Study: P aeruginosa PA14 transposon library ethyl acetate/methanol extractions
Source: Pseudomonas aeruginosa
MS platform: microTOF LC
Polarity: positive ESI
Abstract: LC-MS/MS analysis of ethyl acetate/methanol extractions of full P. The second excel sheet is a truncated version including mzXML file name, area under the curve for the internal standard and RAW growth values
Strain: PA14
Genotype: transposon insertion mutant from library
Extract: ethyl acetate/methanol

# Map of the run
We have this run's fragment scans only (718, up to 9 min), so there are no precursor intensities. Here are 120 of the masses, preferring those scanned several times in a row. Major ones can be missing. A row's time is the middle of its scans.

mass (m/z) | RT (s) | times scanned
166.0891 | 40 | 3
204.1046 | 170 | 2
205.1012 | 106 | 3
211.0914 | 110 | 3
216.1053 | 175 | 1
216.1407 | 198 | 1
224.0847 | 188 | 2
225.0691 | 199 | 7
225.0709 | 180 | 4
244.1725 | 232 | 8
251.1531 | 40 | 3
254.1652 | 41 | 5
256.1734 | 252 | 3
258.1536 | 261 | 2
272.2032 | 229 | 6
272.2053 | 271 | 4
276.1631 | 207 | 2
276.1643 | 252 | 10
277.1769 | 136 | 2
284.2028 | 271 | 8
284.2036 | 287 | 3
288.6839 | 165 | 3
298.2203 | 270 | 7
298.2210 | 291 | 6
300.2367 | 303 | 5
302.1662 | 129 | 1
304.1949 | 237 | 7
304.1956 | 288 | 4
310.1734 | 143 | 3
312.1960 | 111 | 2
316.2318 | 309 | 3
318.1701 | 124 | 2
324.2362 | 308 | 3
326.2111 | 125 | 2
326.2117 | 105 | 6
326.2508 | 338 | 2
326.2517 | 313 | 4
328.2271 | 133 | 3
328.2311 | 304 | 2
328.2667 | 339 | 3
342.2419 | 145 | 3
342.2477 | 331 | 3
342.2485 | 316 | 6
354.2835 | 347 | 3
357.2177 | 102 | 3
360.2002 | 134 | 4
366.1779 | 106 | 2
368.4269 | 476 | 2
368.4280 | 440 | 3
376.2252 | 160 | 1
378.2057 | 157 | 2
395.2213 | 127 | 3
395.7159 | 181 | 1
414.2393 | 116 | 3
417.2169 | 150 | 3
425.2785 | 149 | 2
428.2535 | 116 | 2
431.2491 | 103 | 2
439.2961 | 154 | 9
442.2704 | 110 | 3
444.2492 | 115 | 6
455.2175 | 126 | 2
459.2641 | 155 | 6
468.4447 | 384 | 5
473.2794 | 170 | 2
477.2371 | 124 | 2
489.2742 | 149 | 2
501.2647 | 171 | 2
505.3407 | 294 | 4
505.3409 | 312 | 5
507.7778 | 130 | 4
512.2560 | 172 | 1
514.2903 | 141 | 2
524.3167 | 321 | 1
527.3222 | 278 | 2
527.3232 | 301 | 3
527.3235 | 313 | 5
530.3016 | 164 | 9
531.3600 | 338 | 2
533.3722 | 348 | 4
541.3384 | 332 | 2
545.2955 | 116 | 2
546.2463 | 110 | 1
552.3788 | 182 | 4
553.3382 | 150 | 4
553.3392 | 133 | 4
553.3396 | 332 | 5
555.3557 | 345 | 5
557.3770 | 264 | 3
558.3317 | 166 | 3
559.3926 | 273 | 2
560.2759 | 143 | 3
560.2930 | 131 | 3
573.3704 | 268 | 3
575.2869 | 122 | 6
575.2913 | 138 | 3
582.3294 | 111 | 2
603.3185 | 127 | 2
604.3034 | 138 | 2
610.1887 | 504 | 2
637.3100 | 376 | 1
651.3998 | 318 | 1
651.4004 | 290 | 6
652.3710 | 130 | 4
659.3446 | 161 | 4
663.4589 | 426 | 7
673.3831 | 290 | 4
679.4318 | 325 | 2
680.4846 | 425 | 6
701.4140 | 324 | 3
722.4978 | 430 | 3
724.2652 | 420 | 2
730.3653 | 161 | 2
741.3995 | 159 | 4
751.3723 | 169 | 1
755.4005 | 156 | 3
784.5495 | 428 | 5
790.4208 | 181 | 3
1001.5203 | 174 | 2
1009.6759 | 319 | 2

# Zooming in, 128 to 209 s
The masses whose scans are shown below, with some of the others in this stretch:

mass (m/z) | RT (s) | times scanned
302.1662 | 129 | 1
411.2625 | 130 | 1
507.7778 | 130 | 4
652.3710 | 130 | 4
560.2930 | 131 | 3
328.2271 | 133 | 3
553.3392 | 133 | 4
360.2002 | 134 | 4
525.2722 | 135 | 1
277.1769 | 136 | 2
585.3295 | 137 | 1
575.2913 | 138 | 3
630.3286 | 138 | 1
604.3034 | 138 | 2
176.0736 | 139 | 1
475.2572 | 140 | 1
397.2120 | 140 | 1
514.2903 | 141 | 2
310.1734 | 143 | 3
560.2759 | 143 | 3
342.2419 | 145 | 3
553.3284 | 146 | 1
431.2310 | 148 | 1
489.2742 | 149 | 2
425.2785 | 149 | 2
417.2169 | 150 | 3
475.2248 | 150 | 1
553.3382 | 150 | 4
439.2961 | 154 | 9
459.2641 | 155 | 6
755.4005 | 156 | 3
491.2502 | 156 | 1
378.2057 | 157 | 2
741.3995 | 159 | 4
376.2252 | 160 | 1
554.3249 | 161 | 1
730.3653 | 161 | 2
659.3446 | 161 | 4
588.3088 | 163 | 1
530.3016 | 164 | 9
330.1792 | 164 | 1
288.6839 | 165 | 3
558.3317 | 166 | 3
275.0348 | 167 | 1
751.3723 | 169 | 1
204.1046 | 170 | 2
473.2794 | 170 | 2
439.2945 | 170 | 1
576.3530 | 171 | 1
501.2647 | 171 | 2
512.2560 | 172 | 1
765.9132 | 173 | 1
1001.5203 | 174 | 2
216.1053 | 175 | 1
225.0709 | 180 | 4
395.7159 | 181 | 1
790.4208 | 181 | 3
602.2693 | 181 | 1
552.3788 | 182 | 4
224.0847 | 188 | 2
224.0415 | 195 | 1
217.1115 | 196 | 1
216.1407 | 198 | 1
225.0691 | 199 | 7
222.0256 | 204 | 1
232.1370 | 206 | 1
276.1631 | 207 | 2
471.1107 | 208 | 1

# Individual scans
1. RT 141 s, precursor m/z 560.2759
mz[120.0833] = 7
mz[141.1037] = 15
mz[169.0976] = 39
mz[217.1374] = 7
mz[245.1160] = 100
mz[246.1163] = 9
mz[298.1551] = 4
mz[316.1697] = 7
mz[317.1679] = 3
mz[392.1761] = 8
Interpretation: [M+H]+ of C27H37N5O8; probably CC(N)C(=O)N1CCCC1C(=O)NC(Cc1ccccc1)C(=O)N1CCCC1C(=O)NC(CCC(=O)O)C(=O)O or a near isomer. (p = 0.78). Likely class: Polypeptides.
Peaks: 141.1037 C7H13N2O+ | 169.0976 C8H13N2O2+ | 392.1761 C14H26N5O8+

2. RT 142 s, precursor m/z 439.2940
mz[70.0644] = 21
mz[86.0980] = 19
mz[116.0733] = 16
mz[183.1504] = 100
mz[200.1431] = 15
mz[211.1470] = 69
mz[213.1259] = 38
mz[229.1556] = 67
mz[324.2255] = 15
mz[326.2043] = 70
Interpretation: Likely formula C22H38N4O5 ([M+H]+, ion C22H39N4O5+). (p = 0.89). Likely class: Polypeptides. A better scan would help confirm this.
Chance of each structure for C22H38N4O5 [M+H]+: CCC(C)C(N)C(=O)N1CCCC1C(=O)NC(CC(C)C)C(=O)N1CCCC1C(=O)O (in silico) 0.06 | CC(C)CC(N)C(=O)N1CCCC1C(=O)NC(CC(C)C)C(=O)N1CCCC1C(=O)O (in silico) 0.05 | CCC(C)C(NC(=O)C1CCCN1C(=O)C(N)CC(C)C)C(=O)N1CCCC1C(=O)O (in silico) 0.03 | not listed 0.86
Peaks: 70.0644 C4H8N+ | 86.0980 C5H12N+ | 183.1504 C10H19N2O+ | 200.1431 C14H18N+ | 211.1470 C16H19+ | 229.1556 C11H21N2O3+ | 324.2255 C17H30N3O3+ | 326.2043 C16H28N3O4+

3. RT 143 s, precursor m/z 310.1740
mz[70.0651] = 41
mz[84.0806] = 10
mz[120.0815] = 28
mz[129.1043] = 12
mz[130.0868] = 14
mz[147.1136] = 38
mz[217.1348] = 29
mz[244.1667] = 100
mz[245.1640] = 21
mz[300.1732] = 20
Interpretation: Best ion formula, uncertain: C19H21FN3+. A better scan would help confirm this. Much of the strong signal is not assigned to this ion.

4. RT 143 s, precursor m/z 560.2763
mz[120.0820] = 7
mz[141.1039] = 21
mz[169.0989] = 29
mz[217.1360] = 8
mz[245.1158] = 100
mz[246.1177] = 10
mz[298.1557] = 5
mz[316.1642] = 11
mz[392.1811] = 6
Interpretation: [M+H]+ of C27H37N5O8; probably CC(N)C(=O)N1CCCC1C(=O)NC(Cc1ccccc1)C(=O)N1CCCC1C(=O)NC(CCC(=O)O)C(=O)O or a near isomer. (p = 0.78). Likely class: Polypeptides.
Peaks: 120.0820 C8H10N+ | 141.1039 C7H13N2O+ | 169.0989 C8H13N2O2+ | 217.1360 C13H17N2O+

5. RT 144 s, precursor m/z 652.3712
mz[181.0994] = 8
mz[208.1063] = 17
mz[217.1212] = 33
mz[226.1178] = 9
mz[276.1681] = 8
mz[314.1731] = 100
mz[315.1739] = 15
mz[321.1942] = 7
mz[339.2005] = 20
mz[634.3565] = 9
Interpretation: Likely formula C30H49N7O9 ([M+H]+, ion C30H50N7O9+). (p = 0.87). Likely class: Polypeptides.
Chance of each structure for C30H49N7O9 [M+H]+: CC(C)CC(NC(=O)C1CCCN1C(=O)C(N)CCC(N)=O)C(=O)N1CCCC1C(=O)N1CCCC1C(=O)NC(C(=O)O)C(C)O (in silico) 0.13 | not listed 0.87
Peaks: 181.0994 C14H13+ | 226.1178 C10H16N3O3+ | 634.3565 C30H48N7O8+ (loss of H2O)

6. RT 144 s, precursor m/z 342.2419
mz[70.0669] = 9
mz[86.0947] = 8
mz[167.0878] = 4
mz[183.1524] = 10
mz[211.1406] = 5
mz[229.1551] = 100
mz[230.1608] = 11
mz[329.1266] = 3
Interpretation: Likely formula C17H31N3O4 ([M+H]+, ion C17H32N3O4+). A better scan would help confirm this. (p = 0.71).
Chance of each structure for C17H31N3O4 [M+H]+: diprotin A, CCC(C)C(N)C(=O)N1CCCC1C(=O)NC(C(=O)O)C(C)CC 0.16 | CCC(C)C(N)C(=O)N1CCC(C(=O)NC(C(=O)O)C(C)C)CC1 0.05 | CC(C)CC(N)C(=O)N1CCC(C(=O)NC(C(=O)O)C(C)C)CC1 0.03 | not listed 0.76
Peaks: 70.0669 C4H8N+ | 86.0947 C5H12N+ | 229.1551 C11H21N2O3+

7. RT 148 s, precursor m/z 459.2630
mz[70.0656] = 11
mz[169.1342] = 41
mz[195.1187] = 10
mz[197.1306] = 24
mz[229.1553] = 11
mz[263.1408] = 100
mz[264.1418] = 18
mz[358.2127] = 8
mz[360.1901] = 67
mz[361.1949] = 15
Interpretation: Best ion formula, uncertain: C24H35N4O5+. A better scan would help confirm this. (p = 0.75).
Chance of each structure for C24H34N4O5 [M+H]+: CC(C)C(N)C(=O)N1CCCC1C(=O)N1CCCC1C(=O)NC(Cc1ccccc1)C(=O)O (in silico) 0.07 | CC(C)C(NC(=O)C1CCCN1)C(=O)N1CCCC1C(=O)NC(Cc1ccccc1)C(=O)O (in silico) 0.03 | CC(C)C(N)C(=O)N1CCCC1C(=O)NC(Cc1ccccc1)C(=O)N1CCCC1C(=O)O (in silico) 0.03 | not listed 0.87
Peaks: 70.0656 C4H8N+ | 169.1342 C9H17N2O+ | 195.1187 C15H15+ | 229.1553 C11H21N2O3+ | 358.2127 C20H28N3O3+ | 360.1901 C19H26N3O4+ (loss of C5H9NO)

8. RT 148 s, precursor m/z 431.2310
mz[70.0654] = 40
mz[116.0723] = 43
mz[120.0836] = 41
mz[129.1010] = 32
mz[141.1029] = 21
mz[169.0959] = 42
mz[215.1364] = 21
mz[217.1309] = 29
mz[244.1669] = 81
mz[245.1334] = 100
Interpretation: Likely formula C22H30N4O5 ([M+H]+, ion C22H31N4O5+). (p = 0.88). Likely class: Polypeptides. A better scan would help confirm this.
Chance of each structure for C22H30N4O5 [M+H]+: CC(N)C(=O)N1CCCC1C(=O)NC(Cc1ccccc1)C(=O)N1CCCC1C(=O)O (in silico) 0.17 | not listed 0.83
Peaks: 70.0654 C4H8N+ | 116.0723 C5H10NO2+ | 129.1010 C6H13N2O+ | 141.1029 C7H13N2O+ | 169.0959 C8H13N2O2+ | 215.1364 C10H19N2O3+ | 245.1334 C19H17+

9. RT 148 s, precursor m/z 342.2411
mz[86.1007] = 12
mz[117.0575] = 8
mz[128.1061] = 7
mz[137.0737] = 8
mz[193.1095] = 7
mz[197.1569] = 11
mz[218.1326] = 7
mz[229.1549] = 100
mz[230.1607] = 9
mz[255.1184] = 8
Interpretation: Best ion formula, uncertain: C17H32N3O4+. (p = 0.54).
Chance of each structure for C17H31N3O4 [M+H]+: diprotin A, CCC(C)C(N)C(=O)N1CCCC1C(=O)NC(C(=O)O)C(C)CC 0.23 | not listed 0.77
Peaks: 128.1061 C7H14NO+ | 229.1549 C11H21N2O3+

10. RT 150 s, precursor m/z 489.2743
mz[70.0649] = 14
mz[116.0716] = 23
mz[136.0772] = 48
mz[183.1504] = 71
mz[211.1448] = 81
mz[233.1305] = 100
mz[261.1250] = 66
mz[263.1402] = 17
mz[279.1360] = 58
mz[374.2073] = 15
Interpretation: [M+H]+ of C25H36N4O6; a weak lead is CC(C)CC(N)C(=O)N1CCCC1C(=O)NC(Cc1ccc(O)cc1)C(=O)N1CCCC1C(=O)O or something close to it. (p = 0.52). Likely class: Polypeptides.
Chance of each structure for C25H36N4O6 [M+H]+: CC(C)CC(N)C(=O)N1CCCC1C(=O)NC(Cc1ccc(O)cc1)C(=O)N1CCCC1C(=O)O 0.34 | CCC(C)C(N)C(=O)N1CCCC1C(=O)NC(Cc1ccc(O)cc1)C(=O)N1CCCC1C(=O)O (in silico) 0.06 | not listed 0.60
Peaks: 70.0649 C4H8N+ | 116.0716 C5H10NO2+ | 136.0772 C8H10NO+ | 183.1504 C10H19N2O+ | 211.1448 C11H19N2O2+ | 374.2073 C20H28N3O4+

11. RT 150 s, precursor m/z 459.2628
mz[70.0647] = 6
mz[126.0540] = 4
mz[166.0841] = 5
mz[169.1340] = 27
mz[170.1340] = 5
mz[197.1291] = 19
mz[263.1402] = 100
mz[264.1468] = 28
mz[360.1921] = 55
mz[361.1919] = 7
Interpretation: Best ion formula, uncertain: C24H35N4O5+. A better scan would help confirm this. (p = 0.70).
Peaks: 70.0647 C4H8N+ | 126.0540 C6H8NO2+ | 169.1340 C9H17N2O+ | 197.1291 C10H17N2O2+ | 360.1921 C19H26N3O4+ (loss of C5H9NO) | 361.1919 C23H25N2O2+

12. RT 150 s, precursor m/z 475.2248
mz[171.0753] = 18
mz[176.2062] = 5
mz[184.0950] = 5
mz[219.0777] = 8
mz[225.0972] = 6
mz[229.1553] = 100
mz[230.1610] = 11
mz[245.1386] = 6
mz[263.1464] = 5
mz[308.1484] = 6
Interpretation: Likely formula C20H34N4O7S ([M+H]+, ion C20H35N4O7S+). A better scan would help confirm this. (p = 0.81).
Peaks: 171.0753 C7H11N2O3+ | 229.1553 C11H21N2O3+

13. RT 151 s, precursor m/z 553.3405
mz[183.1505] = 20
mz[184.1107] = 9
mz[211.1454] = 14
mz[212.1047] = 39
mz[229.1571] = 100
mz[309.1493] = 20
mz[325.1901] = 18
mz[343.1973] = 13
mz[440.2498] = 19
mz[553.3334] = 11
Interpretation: Likely formula C26H44N6O7 ([M+H]+, ion C26H45N6O7+). A better scan would help confirm this. (p = 0.87).
Peaks: 183.1505 C10H19N2O+ | 184.1107 C13H14N+ | 211.1454 C11H19N2O2+ | 309.1493 C9H21N6O6+ | 325.1901 C15H25N4O4+ | 553.3334 C26H45N6O7+ (precursor)

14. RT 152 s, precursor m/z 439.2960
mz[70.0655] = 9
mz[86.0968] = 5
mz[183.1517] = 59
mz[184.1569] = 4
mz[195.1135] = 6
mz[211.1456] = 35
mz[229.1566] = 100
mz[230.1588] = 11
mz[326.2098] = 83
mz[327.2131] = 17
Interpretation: Best ion formula, uncertain: C22H39N4O5+. A better scan would help confirm this. (p = 0.62).
Peaks: 70.0655 C4H8N+ | 86.0968 C5H12N+ | 195.1135 C10H15N2O2+

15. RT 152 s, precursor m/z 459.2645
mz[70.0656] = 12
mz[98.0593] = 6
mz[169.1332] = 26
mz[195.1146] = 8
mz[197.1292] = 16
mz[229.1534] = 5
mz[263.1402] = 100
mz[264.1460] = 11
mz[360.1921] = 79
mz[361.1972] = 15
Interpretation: Best ion formula, uncertain: C24H35N4O5+. A better scan would help confirm this. (p = 0.65).
Peaks: 70.0656 C4H8N+ | 98.0593 C5H8NO+ | 169.1332 C9H17N2O+ | 197.1292 C10H17N2O2+ | 229.1534 C11H21N2O3+ | 360.1921 C19H26N3O4+ (loss of C5H9NO)

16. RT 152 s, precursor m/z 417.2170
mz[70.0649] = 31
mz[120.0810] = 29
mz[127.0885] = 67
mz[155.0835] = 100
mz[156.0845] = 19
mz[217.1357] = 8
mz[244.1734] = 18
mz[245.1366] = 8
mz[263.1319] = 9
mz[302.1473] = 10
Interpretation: Best ion formula, uncertain: C21H29N4O5+. A better scan would help confirm this. Much of the strong signal is not assigned to this ion.

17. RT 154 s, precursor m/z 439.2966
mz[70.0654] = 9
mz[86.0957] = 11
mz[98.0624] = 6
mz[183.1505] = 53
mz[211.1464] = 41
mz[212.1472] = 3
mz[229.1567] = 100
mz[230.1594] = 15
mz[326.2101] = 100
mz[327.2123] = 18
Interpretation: Best ion formula, uncertain: C22H39N4O5+. A better scan would help confirm this. (p = 0.60).
Peaks: 70.0654 C4H8N+ | 86.0957 C5H12N+ | 183.1505 C10H19N2O+

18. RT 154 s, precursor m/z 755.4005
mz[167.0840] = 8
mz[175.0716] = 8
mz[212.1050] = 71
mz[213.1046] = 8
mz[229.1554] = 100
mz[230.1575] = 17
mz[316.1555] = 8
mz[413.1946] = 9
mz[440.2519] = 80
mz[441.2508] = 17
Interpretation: Likely formula C33H54N8O12 ([M+H]+, ion C33H55N8O12+). (p = 0.87).
Peaks: 167.0840 C13H11+ | 229.1554 C11H21N2O3+

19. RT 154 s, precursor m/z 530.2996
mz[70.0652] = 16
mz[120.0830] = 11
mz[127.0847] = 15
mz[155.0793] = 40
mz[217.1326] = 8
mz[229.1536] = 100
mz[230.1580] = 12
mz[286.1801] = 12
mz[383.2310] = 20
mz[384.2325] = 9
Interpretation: [M+H]+ of C27H39N5O6; a weak lead is CCC(C)C(NC(=O)C1CCCN1C(=O)CNC(=O)C1CCCN1C(=O)C(N)Cc1ccccc1)C(=O)O or something close to it. (p = 0.52). Likely class: Polypeptides.
Chance of each structure for C27H39N5O6 [M+H]+: CCC(C)C(NC(=O)C1CCCN1C(=O)CNC(=O)C1CCCN1C(=O)C(N)Cc1ccccc1)C(=O)O 0.36 | CC(C)CC(NC(=O)C1CCCN1C(=O)CNC(=O)C1CCCN1C(=O)C(N)Cc1ccccc1)C(=O)O (in silico) 0.08 | CCC(C)C(NC(=O)C1CCCN1C(=O)C(Cc1ccccc1)NC(=O)C1CCCN1C(=O)CN)C(=O)O 0.04 | not listed 0.52
Peaks: 70.0652 C4H8N+ | 217.1326 C13H17N2O+ | 229.1536 C11H21N2O3+ | 286.1801 C18H24NO2+

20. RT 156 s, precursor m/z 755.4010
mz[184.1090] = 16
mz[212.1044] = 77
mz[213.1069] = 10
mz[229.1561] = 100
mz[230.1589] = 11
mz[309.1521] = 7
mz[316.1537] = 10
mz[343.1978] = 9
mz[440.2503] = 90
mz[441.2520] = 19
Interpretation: Likely formula C33H54N8O12 ([M+H]+, ion C33H55N8O12+). (p = 0.90).
Peaks: 184.1090 C8H14N3O2+

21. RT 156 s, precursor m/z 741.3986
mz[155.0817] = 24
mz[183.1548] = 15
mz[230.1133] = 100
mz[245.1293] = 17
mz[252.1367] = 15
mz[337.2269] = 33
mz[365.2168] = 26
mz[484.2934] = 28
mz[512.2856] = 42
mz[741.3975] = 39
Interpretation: [M+H]+ of C36H52N8O9; a weak lead is CCC(C)C(NC(=O)C1CCCN1C(=O)CNC(=O)C1CCCN1C(=O)C(N)Cc1ccccc1)C(=O)N1CCCC1C(=O)NC(CC(N)=O)C(=O)O or something close to it. A better scan would help confirm this. (p = 0.54).
Peaks: 155.0817 C7H11N2O2+ | 741.3975 C36H53N8O9+ (precursor)

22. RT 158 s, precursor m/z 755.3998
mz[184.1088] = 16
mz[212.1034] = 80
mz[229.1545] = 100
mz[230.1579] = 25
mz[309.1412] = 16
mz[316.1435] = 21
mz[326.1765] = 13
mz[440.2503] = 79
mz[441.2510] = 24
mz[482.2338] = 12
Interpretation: Likely formula C33H54N8O12 ([M+H]+, ion C33H55N8O12+). (p = 0.83).
Peaks: 184.1088 C8H14N3O2+ | 212.1034 C9H14N3O3+

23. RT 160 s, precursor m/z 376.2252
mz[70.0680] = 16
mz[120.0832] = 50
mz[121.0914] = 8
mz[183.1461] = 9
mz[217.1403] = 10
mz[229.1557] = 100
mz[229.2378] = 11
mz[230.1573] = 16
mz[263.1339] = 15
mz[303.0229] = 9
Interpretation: Best ion formula, uncertain: C20H30N3O4+. (p = 0.58).
Chance of each structure for C20H29N3O4 [M+H]+: Phe-Pro-Ile, CCC(C)C(NC(=O)C1CCCN1C(=O)C(N)Cc1ccccc1)C(=O)O 0.39 | CC(C)C(NC(=O)C1CCN(C(=O)C(N)Cc2ccccc2)CC1)C(=O)O 0.06 | not listed 0.55
Peaks: 229.1557 C11H21N2O3+

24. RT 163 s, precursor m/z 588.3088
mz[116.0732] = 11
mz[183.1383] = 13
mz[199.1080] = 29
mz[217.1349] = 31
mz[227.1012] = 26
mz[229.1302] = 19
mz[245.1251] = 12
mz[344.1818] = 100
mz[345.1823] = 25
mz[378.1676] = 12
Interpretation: Likely formula C29H41N5O8 ([M+H]+, ion C29H42N5O8+). A better scan would help confirm this. (p = 0.86).
Peaks: 183.1383 C11H19O2+ | 199.1080 C9H15N2O3+ | 217.1349 C13H17N2O+ | 229.1302 C9H17N4O3+ | 245.1251 C9H17N4O4+

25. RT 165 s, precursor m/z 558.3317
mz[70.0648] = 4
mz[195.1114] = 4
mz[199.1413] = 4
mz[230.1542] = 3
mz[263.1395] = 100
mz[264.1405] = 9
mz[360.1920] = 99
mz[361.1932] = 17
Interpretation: [M+H]+ of C29H43N5O6; probably CC(C)C(N)C(=O)NC(C(=O)N1CCCC1C(=O)N1CCCC1C(=O)NC(Cc1ccccc1)C(=O)O)C(C)C or a near isomer. (p = 0.77). Likely class: Polypeptides.
Peaks: 70.0648 C4H8N+ | 263.1395 C14H19N2O3+

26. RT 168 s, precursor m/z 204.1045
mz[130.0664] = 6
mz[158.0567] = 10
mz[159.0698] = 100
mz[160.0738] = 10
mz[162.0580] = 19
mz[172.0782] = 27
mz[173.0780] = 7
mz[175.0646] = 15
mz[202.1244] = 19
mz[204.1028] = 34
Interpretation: Likely calcium adduct ion: CaC9H19NNa+. (p = 0.77)

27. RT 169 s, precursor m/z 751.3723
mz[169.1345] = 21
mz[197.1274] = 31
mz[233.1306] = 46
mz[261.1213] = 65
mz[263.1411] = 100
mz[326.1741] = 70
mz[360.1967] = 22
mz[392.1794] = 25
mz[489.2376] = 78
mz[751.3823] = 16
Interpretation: [M+H]+ of C38H50N6O10; probably CC(C)C(NC(=O)C1CCCN1C(=O)C(N)Cc1ccc(O)cc1)C(=O)NC(CCC(=O)O)C(=O)N1CCCC1C(=O)NC(Cc1ccccc1)C(=O)O or a near isomer. (p = 0.76). Likely class: Carboxylic acids and derivatives.
Peaks: 169.1345 C9H17N2O+ | 197.1274 C10H17N2O2+

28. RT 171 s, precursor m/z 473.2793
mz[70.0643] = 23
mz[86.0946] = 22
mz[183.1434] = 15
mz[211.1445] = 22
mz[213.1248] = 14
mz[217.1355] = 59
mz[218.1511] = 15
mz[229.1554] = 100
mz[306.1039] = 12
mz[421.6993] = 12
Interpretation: Likely formula C25H36N4O5 ([M+H]+, ion C25H37N4O5+). A better scan would help confirm this. (p = 0.80).
Chance of each structure for C25H36N4O5 [M+H]+: CCC(C)C(NC(=O)C1CCCN1C(=O)C(Cc1ccccc1)NC(=O)C1CCCN1)C(=O)O (in silico) 0.14 | not listed 0.86
Peaks: 70.0643 C4H8N+ | 86.0946 C5H12N+ | 211.1445 C11H19N2O2+ | 217.1355 C13H17N2O+ | 218.1511 C9H20N3O3+ | 229.1554 C11H21N2O3+

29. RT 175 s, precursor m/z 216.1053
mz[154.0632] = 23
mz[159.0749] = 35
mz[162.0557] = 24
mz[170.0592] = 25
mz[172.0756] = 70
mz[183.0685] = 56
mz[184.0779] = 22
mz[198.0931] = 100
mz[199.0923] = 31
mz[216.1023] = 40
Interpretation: Likely calcium adduct ion: CaC12H18N+. A better scan would help confirm this. (p = 0.69)

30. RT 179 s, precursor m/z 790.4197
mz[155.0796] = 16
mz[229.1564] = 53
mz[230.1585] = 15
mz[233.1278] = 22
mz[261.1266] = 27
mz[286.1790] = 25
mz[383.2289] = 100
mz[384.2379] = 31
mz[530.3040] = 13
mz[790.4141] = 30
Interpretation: [M+H]+ of C41H55N7O9; a weak lead is CCC(C)C(NC(=O)C1CCCN1C(=O)CNC(=O)C1CCCN1C(=O)C(Cc1ccccc1)NC(=O)C1CCCN1C(=O)C(N)Cc1ccc(O)cc1)C(=O)O or something close to it. A better scan would help confirm this. (p = 0.51).
Peaks: 233.1278 C13H17N2O2+ | 261.1266 C19H17O+ | 790.4141 C41H56N7O9+ (precursor)

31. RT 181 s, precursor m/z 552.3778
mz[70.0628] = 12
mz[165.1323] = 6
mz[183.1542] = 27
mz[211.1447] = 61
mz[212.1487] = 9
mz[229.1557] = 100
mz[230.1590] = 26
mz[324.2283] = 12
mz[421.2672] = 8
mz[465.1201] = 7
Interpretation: Likely formula C28H49N5O6 ([M+H]+, ion C28H50N5O6+). (p = 0.77).
Chance of each structure for C28H49N5O6 [M+H]+: CC(C)CC(N)C(=O)N1CCCC1C(=O)NC(CC(C)C)C(=O)N1CCCC1C(=O)NC(CC(C)C)C(=O)O 0.15 | CCC(C)C(N)C(=O)N1CCCC1C(=O)NC(C(=O)N1CCCC1C(=O)NC(C(=O)O)C(C)CC)C(C)CC (in silico) 0.03 | not listed 0.82
Peaks: 211.1447 C11H19N2O2+ | 229.1557 C11H21N2O3+ | 324.2283 C17H30N3O3+ | 421.2672 C23H37N2O5+

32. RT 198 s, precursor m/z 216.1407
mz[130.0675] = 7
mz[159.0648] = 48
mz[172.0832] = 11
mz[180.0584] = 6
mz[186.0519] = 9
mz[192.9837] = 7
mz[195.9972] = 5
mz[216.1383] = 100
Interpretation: Best ion formula, uncertain: C14H18NO+. A better scan would help confirm this.

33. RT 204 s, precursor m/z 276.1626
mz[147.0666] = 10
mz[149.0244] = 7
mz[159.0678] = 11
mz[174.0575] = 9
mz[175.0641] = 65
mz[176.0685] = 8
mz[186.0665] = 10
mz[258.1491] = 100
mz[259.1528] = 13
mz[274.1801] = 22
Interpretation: Best ion formula, uncertain: C16H22NO3+. A better scan would help confirm this. (p = 0.68).
Chance of each structure: 1-hydroxy-2-(7-hydroxyheptyl)quinolin-1-ium-4-ol, OCCCCCCCc1cc(O)c2ccccc2[n+]1O as [M+H]+ 0.19 | 2-heptyl-1,3-dihydroxyquinolin-4-one, CCCCCCCc1c(O)c(=O)c2ccccc2n1O as [M+H]+ 0.07 | 3-hydroxy-2-(7-hydroxyheptyl)-1H-quinolin-4-one, OCCCCCCCc1nc2ccccc2c(O)c1O as [M+H]+ (in silico) 0.04 | not listed 0.70
Peaks: 149.0244 C8H5O3+ | 258.1491 C16H20NO2+ (loss of H2O)

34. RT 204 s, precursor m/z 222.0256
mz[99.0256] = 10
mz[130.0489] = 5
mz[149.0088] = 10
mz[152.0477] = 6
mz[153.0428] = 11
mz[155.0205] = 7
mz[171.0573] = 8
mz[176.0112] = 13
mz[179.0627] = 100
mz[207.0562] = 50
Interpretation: Likely calcium adduct ion: CaC9H12NOS+. (p = 0.74)

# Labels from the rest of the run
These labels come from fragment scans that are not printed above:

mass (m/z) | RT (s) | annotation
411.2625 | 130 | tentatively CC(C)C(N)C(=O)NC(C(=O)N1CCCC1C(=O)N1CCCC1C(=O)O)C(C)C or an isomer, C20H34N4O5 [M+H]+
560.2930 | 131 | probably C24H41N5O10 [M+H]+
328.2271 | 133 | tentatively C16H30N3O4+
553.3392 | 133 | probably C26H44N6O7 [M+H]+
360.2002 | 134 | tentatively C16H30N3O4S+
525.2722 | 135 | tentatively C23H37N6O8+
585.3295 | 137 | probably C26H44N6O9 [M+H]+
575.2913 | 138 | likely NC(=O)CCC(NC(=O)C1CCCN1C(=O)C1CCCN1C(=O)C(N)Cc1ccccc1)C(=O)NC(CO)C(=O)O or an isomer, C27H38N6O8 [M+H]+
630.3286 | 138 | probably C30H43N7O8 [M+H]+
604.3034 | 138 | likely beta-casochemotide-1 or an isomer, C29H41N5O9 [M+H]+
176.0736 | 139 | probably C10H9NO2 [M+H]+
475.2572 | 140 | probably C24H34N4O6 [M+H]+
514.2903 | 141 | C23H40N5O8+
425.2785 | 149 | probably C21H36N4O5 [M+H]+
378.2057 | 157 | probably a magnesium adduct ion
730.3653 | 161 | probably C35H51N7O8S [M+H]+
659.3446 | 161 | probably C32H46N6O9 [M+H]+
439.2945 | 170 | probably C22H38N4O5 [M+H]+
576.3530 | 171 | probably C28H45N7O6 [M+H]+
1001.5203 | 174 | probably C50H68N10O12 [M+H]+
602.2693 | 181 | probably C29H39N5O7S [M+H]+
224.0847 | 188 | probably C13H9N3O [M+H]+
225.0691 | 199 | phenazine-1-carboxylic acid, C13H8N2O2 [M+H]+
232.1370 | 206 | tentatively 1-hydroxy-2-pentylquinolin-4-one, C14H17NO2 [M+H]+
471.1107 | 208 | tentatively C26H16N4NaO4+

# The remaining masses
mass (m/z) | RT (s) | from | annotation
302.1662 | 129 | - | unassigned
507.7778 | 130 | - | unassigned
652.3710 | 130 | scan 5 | probably C30H49N7O9 [M+H]+
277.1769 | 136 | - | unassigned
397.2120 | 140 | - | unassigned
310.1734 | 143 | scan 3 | tentatively C19H21FN3+ (the spectrum may be mixed)
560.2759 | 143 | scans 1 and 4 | likely CC(N)C(=O)N1CCCC1C(=O)NC(Cc1ccccc1)C(=O)N1CCCC1C(=O)NC(CCC(=O)O)C(=O)O or an isomer, C27H37N5O8 [M+H]+
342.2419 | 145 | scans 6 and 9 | probably C17H31N3O4 [M+H]+
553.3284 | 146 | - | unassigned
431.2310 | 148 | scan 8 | probably C22H30N4O5 [M+H]+
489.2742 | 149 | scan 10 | tentatively CC(C)CC(N)C(=O)N1CCCC1C(=O)NC(Cc1ccc(O)cc1)C(=O)N1CCCC1C(=O)O or an isomer, C25H36N4O6 [M+H]+
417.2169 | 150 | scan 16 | tentatively C21H29N4O5+ (the spectrum may be mixed)
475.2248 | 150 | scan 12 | probably C20H34N4O7S [M+H]+
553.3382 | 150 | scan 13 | probably C26H44N6O7 [M+H]+
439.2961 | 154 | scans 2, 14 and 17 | probably C22H38N4O5 [M+H]+
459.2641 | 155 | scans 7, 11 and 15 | tentatively C24H35N4O5+
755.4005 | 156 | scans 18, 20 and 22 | probably C33H54N8O12 [M+H]+
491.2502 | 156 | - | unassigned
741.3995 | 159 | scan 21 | tentatively CCC(C)C(NC(=O)C1CCCN1C(=O)CNC(=O)C1CCCN1C(=O)C(N)Cc1ccccc1)C(=O)N1CCCC1C(=O)NC(CC(N)=O)C(=O)O or an isomer, C36H52N8O9 [M+H]+
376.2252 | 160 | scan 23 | tentatively C20H30N3O4+
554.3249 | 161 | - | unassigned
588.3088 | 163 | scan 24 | probably C29H41N5O8 [M+H]+
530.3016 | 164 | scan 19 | tentatively CCC(C)C(NC(=O)C1CCCN1C(=O)CNC(=O)C1CCCN1C(=O)C(N)Cc1ccccc1)C(=O)O or an isomer, C27H39N5O6 [M+H]+
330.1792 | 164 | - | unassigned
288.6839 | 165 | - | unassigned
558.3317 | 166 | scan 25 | likely CC(C)C(N)C(=O)NC(C(=O)N1CCCC1C(=O)N1CCCC1C(=O)NC(Cc1ccccc1)C(=O)O)C(C)C or an isomer, C29H43N5O6 [M+H]+
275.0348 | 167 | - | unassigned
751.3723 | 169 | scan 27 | likely CC(C)C(NC(=O)C1CCCN1C(=O)C(N)Cc1ccc(O)cc1)C(=O)NC(CCC(=O)O)C(=O)N1CCCC1C(=O)NC(Cc1ccccc1)C(=O)O or an isomer, C38H50N6O10 [M+H]+
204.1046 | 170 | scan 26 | probably a calcium adduct ion
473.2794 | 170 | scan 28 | probably C25H36N4O5 [M+H]+
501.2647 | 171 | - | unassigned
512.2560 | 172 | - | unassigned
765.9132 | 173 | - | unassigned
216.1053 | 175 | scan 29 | probably a calcium adduct ion
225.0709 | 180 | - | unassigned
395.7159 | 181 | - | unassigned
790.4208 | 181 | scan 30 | tentatively CCC(C)C(NC(=O)C1CCCN1C(=O)CNC(=O)C1CCCN1C(=O)C(Cc1ccccc1)NC(=O)C1CCCN1C(=O)C(N)Cc1ccc(O)cc1)C(=O)O or an isomer, C41H55N7O9 [M+H]+
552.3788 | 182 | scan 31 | probably C28H49N5O6 [M+H]+
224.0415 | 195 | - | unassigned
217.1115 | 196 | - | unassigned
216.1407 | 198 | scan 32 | tentatively C14H18NO+
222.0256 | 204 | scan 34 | probably a calcium adduct ion
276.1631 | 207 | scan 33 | tentatively C16H22NO3+